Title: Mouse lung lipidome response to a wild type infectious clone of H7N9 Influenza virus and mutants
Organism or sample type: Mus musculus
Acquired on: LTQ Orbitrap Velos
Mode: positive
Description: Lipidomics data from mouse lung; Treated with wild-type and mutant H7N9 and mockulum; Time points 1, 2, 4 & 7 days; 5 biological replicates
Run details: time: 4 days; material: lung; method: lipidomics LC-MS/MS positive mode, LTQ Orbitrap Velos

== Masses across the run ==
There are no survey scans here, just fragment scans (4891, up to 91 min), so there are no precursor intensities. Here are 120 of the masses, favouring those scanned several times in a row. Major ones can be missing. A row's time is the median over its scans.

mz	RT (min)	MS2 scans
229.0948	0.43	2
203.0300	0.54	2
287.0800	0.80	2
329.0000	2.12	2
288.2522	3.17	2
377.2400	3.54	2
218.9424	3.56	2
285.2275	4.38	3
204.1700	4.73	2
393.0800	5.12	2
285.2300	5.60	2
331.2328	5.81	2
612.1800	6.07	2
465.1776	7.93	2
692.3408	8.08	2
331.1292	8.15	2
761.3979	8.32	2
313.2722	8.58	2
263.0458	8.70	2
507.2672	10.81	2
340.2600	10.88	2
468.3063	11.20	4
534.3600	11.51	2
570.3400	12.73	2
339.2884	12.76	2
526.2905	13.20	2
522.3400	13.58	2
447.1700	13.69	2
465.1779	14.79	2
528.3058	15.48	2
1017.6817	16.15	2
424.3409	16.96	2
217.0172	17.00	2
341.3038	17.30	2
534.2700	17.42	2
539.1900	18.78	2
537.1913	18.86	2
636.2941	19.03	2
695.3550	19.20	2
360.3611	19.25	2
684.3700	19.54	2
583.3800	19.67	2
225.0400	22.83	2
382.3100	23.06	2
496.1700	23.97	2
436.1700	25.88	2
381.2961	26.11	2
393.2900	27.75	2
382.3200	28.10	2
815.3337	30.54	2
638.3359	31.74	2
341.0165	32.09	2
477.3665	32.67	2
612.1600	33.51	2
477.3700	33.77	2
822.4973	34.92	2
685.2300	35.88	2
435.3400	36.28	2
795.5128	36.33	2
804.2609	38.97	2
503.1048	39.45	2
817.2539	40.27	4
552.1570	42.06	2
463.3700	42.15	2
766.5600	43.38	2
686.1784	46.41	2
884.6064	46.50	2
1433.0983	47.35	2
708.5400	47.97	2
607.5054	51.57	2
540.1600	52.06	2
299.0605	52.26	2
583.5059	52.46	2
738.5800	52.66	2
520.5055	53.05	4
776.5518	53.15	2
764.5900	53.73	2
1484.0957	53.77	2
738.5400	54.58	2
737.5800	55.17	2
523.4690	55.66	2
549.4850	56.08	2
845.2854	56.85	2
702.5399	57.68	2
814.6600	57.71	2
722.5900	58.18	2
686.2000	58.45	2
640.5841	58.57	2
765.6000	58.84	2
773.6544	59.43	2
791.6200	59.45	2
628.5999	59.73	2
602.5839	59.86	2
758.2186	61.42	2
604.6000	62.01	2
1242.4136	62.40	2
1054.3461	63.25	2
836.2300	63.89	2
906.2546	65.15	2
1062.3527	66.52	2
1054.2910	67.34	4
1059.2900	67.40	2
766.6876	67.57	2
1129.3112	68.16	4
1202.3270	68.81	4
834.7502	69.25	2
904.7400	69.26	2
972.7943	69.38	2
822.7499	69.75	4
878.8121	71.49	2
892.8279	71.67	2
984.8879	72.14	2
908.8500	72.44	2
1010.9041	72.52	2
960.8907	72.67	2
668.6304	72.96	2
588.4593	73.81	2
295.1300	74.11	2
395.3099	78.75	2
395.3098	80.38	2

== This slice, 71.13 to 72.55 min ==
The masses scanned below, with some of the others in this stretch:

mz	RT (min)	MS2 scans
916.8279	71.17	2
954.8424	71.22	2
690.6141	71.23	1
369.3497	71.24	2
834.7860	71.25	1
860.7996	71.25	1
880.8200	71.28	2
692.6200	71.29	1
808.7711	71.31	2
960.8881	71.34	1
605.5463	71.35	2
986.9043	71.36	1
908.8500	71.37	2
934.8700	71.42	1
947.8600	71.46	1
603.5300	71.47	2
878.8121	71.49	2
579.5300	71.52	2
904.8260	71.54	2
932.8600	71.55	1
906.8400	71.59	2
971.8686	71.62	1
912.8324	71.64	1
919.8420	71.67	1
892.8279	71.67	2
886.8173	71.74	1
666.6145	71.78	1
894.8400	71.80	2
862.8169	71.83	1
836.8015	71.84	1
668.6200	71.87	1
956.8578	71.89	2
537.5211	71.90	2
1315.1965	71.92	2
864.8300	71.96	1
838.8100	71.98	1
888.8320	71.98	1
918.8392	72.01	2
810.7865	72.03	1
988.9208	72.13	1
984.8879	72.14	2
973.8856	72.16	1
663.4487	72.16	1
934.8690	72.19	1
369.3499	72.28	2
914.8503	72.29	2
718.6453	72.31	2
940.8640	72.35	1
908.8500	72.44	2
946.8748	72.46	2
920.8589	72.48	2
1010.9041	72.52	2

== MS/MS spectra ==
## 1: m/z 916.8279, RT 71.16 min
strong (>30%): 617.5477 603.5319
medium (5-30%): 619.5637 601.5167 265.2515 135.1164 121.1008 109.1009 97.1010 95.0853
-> Lipid: TG 55:3 (C58H106O6, [M+NH4]+). Only the total of carbons and double bonds is known.
Assigned peaks:
- 95.0853 C7H11+
- 97.1010 C7H13+
- 109.1009 C8H13+
- 121.1008 C9H13+
- 135.1164 C10H15+
- 265.2515 C18H33O+
- 601.5167 C39H69O4+
- 603.5319 C39H71O4+
- 617.5477 C40H73O4+
- 619.5637 C40H75O4+

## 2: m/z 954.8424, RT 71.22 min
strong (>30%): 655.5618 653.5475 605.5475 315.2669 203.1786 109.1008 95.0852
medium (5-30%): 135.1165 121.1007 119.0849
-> Level 3: TG 58:5 | C61H108O6 | [M+NH4]+.
Assigned peaks:
- 95.0852 C7H11+
- 109.1008 C8H13+
- 119.0849 C9H11+
- 121.1007 C9H13+
- 135.1165 C10H15+
- 203.1786 C15H23+
- 315.2669 C22H35O+
- 605.5475 C39H73O4+
- 653.5475 C43H73O4+
- 655.5618 C43H75O4+

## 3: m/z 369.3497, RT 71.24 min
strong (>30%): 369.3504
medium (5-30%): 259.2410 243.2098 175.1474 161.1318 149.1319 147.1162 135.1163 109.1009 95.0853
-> The ion is C27H45+.
Assigned peaks:
- 95.0853 C7H11+
- 109.1009 C8H13+
- 135.1163 C10H15+
- 147.1162 C11H15+
- 149.1319 C11H17+
- 161.1318 C12H17+
- 175.1474 C13H19+ loss of C14H26
- 243.2098 C18H27+ loss of C9H18
- 259.2410 C19H31+ loss of C8H14
- 369.3504 precursor

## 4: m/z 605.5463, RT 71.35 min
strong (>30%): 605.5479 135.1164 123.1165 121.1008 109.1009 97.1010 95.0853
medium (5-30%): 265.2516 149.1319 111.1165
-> The ion is C39H73O4+.
Assigned peaks:
- 95.0853 C7H11+
- 97.1010 C7H13+
- 109.1009 C8H13+
- 111.1165 C8H15+
- 121.1008 C9H13+
- 123.1165 C9H15+
- 135.1164 C10H15+
- 149.1319 C11H17+
- 265.2516 C18H33O+
- 605.5479 precursor

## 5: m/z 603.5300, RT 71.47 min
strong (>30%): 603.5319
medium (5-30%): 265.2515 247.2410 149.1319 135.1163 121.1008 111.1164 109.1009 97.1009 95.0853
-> The ion is C39H71O4+. Likely class: Glycerolipids.
Assigned peaks:
- 95.0853 C7H11+
- 97.1009 C7H13+
- 109.1009 C8H13+
- 111.1164 C8H15+
- 121.1008 C9H13+
- 135.1163 C10H15+
- 149.1319 C11H17+
- 247.2410 C18H31+
- 265.2515 C18H33O+
- 603.5319 precursor

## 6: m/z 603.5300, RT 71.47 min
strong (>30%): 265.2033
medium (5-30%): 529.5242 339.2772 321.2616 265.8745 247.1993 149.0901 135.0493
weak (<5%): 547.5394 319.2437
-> The ion is C39H71O4+. This scan alone may not settle the call. Much of the strong signal is not assigned to this ion.

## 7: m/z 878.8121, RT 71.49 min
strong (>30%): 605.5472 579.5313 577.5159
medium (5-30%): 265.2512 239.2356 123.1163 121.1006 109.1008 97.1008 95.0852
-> [M+NH4]+ of TG 52:1, C55H104O6 (rule-based lipid annotation). Only the total of carbons and double bonds is known.
Assigned peaks:
- 95.0852 C7H11+
- 97.1008 C7H13+
- 109.1008 C8H13+
- 121.1006 C9H13+
- 123.1163 C9H15+
- 239.2356 C16H31O+
- 265.2512 C18H33O+
- 577.5159 C37H69O4+
- 579.5313 C37H71O4+
- 605.5472 C39H73O4+

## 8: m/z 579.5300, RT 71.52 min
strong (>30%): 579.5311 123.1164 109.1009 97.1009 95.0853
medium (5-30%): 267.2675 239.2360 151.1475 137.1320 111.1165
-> Tentative composition C37H71O4+.
Assigned peaks:
- 95.0853 C7H11+
- 97.1009 C7H13+
- 109.1009 C8H13+
- 111.1165 C8H15+
- 123.1164 C9H15+
- 137.1320 C10H17+
- 151.1475 C11H19+
- 239.2360 C16H31O+
- 267.2675 C18H35O+
- 579.5311 precursor

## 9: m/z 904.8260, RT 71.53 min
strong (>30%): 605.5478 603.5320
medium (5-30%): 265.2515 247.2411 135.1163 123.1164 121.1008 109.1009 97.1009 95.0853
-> Level 3: TG 54:2 | C57H106O6 | [M+NH4]+.
Assigned peaks:
- 95.0853 C7H11+
- 97.1009 C7H13+
- 109.1009 C8H13+
- 121.1008 C9H13+
- 123.1164 C9H15+
- 135.1163 C10H15+
- 247.2411 C18H31+
- 265.2515 C18H33O+
- 603.5320 C39H71O4+
- 605.5478 C39H73O4+

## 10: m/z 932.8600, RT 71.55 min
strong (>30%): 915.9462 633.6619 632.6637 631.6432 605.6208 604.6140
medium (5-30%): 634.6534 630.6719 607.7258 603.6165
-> Tentative composition C59H114NO6+.

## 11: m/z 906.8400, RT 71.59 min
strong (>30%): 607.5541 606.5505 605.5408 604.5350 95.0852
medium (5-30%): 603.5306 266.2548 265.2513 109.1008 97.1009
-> By mass alone: 109.1008 C8H13+, 97.1009 C7H13+, 95.0852 C7H11+.

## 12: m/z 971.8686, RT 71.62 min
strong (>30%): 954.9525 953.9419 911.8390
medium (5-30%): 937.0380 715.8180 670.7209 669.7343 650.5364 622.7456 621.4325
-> The ion is C61H115N2O6+. This ion alone may not settle the call.

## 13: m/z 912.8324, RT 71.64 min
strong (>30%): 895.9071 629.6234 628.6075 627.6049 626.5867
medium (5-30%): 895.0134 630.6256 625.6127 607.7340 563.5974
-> Tentative composition C59H110NO5+.
Assigned peaks:
- 625.6127 C40H81O4+
- 626.5867 C42H76NO2+
- 627.6049 C43H79O2+
- 629.6234 C43H81O2+

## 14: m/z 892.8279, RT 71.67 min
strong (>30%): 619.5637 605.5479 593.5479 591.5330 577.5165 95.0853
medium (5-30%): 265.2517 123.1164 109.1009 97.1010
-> Lipid: TG 53:1 (C56H106O6, [M+NH4]+).
Assigned peaks:
- 95.0853 C7H11+
- 97.1010 C7H13+
- 109.1009 C8H13+
- 123.1164 C9H15+
- 265.2517 C18H33O+
- 577.5165 C37H69O4+
- 591.5330 C38H71O4+
- 593.5479 C38H73O4+
- 605.5479 C39H73O4+
- 619.5637 C40H75O4+

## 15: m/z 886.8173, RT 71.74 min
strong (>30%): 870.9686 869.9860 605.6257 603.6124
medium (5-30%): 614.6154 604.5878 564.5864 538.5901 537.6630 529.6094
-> Tentative composition C57H108NO5+. This ion alone may not settle the call.

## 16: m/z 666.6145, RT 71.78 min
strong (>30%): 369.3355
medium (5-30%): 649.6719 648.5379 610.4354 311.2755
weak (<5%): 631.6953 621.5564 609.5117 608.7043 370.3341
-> The ion is C45H80NO2+. This scan alone may not settle the call.

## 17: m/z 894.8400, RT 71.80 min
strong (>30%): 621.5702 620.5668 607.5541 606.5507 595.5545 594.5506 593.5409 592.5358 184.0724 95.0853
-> By mass alone: 95.0853 C7H11+.

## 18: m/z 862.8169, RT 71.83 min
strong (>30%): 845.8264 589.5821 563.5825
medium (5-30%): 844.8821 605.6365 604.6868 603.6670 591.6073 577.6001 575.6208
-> Tentative composition C55H108NO5+. This scan alone may not settle the call.

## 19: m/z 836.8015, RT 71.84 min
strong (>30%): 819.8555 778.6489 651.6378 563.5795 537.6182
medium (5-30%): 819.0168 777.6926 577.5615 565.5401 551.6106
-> Tentative composition C53H106NO5+.

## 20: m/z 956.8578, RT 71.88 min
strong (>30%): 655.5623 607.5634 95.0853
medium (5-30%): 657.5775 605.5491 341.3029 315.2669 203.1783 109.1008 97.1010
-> Lipid: TG 58:4 (C61H110O6, [M+NH4]+). Sum composition; the individual chains are not resolved.
Assigned peaks:
- 95.0853 C7H11+
- 97.1010 C7H13+
- 109.1008 C8H13+
- 203.1783 C15H23+
- 315.2669 C22H35O+
- 341.3029 C21H41O3+
- 605.5491 C39H73O4+
- 607.5634 C39H75O4+
- 655.5623 C43H75O4+
- 657.5775 C43H77O4+

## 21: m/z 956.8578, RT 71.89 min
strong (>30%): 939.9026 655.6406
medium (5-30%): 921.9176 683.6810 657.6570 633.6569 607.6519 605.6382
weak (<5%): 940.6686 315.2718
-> Tentative composition C61H114NO6+. Much of the strong signal is not assigned to this ion.

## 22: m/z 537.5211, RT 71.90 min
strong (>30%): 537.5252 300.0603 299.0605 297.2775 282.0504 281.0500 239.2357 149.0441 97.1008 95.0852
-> By mass alone: 149.0441 C5H9O5+, 97.1008 C7H13+, 95.0852 C7H11+.

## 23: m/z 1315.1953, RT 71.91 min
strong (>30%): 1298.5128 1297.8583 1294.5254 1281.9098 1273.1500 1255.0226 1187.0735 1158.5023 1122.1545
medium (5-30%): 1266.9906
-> Tentative composition C90H156NO4+. This ion alone may not settle the call.

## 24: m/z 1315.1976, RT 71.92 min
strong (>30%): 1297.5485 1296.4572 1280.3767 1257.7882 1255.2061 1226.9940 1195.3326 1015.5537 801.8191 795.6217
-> Tentative composition C90H156NO4+. This ion alone may not settle the call.

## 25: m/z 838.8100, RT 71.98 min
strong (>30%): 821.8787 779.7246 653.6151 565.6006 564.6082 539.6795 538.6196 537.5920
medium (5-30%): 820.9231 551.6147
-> Tentative composition C53H106NO5+. The selected precursor is its M+2 isotope peak.

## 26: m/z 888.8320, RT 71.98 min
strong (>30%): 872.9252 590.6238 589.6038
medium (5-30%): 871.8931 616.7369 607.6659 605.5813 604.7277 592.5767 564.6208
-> Tentative composition C57H110NO5+. This scan alone may not settle the call.

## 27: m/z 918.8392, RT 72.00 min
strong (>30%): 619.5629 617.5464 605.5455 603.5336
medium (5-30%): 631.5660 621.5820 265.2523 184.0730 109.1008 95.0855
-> Lipid: TG 55:2 (C58H108O6, [M+NH4]+). Sum composition; the individual chains are not resolved.
Assigned peaks:
- 95.0855 C7H11+
- 109.1008 C8H13+
- 265.2523 C18H33O+
- 603.5336 C39H71O4+
- 605.5455 C39H73O4+
- 617.5464 C40H73O4+
- 619.5629 C40H75O4+
- 621.5820 C40H77O4+
- 631.5660 C41H75O4+

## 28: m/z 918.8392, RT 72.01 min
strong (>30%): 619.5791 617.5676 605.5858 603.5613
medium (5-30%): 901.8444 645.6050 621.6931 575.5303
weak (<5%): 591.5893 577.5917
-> Tentative composition C58H112NO6+. This scan alone may not settle the call.

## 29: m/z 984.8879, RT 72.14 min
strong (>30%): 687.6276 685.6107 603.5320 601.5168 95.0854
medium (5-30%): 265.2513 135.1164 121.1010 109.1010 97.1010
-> [M+NH4]+ of TG 60:4, C63H114O6 (rule-based lipid annotation).
Assigned peaks:
- 95.0854 C7H11+
- 97.1010 C7H13+
- 109.1010 C8H13+
- 121.1010 C9H13+
- 135.1164 C10H15+
- 265.2513 C18H33O+
- 601.5168 C39H69O4+
- 603.5320 C39H71O4+
- 685.6107 C45H81O4+
- 687.6276 C45H83O4+

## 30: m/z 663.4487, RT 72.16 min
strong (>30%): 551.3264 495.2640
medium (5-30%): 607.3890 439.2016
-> Neutral formula C42H63O4P ([M+H]+); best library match Tris(2,4-di-tert-butylphenyl)phosphate, SMILES CC(C)(C)c1ccc(OP(=O)(Oc2ccc(C(C)(C)C)cc2C(C)(C)C)Oc2ccc(C(C)(C)C)cc2C(C)(C)C)c(C(C)(C)C)c1.
Assigned peaks:
- 439.2016 C26H32O4P+
- 495.2640 C30H40O4P+ loss of C12H24
- 551.3264 C34H48O4P+ loss of C8H16
- 607.3890 C38H56O4P+ loss of C4H8

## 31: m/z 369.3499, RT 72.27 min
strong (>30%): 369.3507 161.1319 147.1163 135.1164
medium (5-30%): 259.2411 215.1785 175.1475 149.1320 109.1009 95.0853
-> The ion is C27H45+. Likely class: Steroids and steroid derivatives.
Assigned peaks:
- 95.0853 C7H11+
- 109.1009 C8H13+
- 135.1164 C10H15+
- 147.1163 C11H15+
- 149.1320 C11H17+
- 161.1319 C12H17+
- 175.1475 C13H19+ loss of C14H26
- 215.1785 C16H23+ loss of C11H22
- 259.2411 C19H31+ loss of C8H14
- 369.3507 precursor

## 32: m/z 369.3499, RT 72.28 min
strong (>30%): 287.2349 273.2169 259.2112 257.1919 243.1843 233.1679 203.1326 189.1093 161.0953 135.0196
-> The ion is C27H45+. This scan alone may not settle the call. Much of the strong signal is not assigned to this ion.

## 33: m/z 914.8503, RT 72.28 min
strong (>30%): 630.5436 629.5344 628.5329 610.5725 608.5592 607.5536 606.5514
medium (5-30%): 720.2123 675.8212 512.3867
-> Tentative composition C59H112NO5+.
Assigned peaks:
- 608.5592 C38H74NO4+
- 610.5725 C38H76NO4+
- 629.5344 C40H71NO4+•
- 630.5436 C40H72NO4+

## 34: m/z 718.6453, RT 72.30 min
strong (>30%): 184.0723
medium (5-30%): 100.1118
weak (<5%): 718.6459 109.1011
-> By mass alone: 100.1118 C6H14N+. Formula candidates: C42H89NO5P+ 0.10.

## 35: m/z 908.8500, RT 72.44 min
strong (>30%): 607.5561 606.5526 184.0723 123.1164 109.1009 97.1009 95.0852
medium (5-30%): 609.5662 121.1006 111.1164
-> By mass alone: 123.1164 C9H15+, 121.1006 C9H13+, 111.1164 C8H15+, 109.1009 C8H13+, 97.1009 C7H13+, 95.0852 C7H11+.

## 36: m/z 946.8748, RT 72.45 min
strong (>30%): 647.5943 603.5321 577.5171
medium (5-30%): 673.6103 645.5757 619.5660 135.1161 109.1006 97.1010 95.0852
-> triacylglycerol; TG 57:2; C60H112O6; [M+NH4]+.
Assigned peaks:
- 95.0852 C7H11+
- 97.1010 C7H13+
- 109.1006 C8H13+
- 135.1161 C10H15+
- 577.5171 C37H69O4+
- 603.5321 C39H71O4+
- 619.5660 C40H75O4+
- 647.5943 C42H79O4+
- 673.6103 C44H81O4+

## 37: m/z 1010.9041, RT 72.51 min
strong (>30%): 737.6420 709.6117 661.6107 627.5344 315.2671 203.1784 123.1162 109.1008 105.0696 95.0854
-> Level 3: TG 62:5 | C65H116O6 | [M+NH4]+.
Assigned peaks:
- 95.0854 C7H11+
- 105.0696 C8H9+
- 109.1008 C8H13+
- 123.1162 C9H15+
- 203.1784 C15H23+
- 315.2671 C22H35O+
- 627.5344 C41H71O4+
- 661.6107 C43H81O4+
- 709.6117 C47H81O4+
- 737.6420 C49H85O4+

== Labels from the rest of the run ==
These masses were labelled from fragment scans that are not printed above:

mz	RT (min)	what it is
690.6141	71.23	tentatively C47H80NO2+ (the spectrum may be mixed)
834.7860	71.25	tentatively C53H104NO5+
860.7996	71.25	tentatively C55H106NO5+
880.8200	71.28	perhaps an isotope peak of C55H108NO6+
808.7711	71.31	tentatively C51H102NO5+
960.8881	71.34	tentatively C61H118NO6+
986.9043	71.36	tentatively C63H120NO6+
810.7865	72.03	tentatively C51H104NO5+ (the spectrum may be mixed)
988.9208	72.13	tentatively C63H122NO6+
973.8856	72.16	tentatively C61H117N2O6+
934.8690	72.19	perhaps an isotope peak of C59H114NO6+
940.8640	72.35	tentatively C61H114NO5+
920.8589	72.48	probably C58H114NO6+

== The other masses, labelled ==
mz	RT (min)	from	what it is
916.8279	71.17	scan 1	TG 55:3, C58H106O6 [M+NH4]+
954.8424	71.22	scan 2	TG 58:5, C61H108O6 [M+NH4]+
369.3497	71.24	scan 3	C27H45+
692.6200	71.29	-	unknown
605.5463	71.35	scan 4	C39H73O4+
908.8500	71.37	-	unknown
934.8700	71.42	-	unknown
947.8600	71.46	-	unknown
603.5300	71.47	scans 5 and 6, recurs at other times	C39H71O4+ (perhaps background, or a peak's tail)
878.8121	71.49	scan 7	TG 52:1, C55H104O6 [M+NH4]+
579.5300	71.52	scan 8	tentatively C37H71O4+
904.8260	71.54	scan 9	TG 54:2, C57H106O6 [M+NH4]+
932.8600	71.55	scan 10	tentatively C59H114NO6+
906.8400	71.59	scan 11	unknown
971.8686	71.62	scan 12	probably C61H115N2O6+
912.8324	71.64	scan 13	tentatively C59H110NO5+
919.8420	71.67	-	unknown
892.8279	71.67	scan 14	TG 53:1, C56H106O6 [M+NH4]+
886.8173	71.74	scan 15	tentatively C57H108NO5+
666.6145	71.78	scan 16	probably C45H80NO2+
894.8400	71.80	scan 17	unknown
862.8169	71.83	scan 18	tentatively C55H108NO5+
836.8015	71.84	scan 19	tentatively C53H106NO5+
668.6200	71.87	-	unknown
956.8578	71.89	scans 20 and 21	TG 58:4, C61H110O6 [M+NH4]+
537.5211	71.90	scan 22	unknown
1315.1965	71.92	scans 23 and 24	tentatively C90H156NO4+
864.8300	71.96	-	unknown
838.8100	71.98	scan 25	perhaps an isotope peak of C53H106NO5+
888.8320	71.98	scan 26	tentatively C57H110NO5+
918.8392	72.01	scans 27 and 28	TG 55:2, C58H108O6 [M+NH4]+
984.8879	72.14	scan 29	TG 60:4, C63H114O6 [M+NH4]+
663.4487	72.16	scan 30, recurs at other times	putatively Tris(2,4-di-tert-butylphenyl)phosphate, C42H63O4P [M+H]+, usually a lab contaminant (perhaps background, or a peak's tail)
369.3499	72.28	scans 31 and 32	C27H45+
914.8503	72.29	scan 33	tentatively C59H112NO5+
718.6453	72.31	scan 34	unknown
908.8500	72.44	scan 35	unknown
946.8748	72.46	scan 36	TG 57:2, C60H112O6 [M+NH4]+
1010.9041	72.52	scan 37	TG 62:5, C65H116O6 [M+NH4]+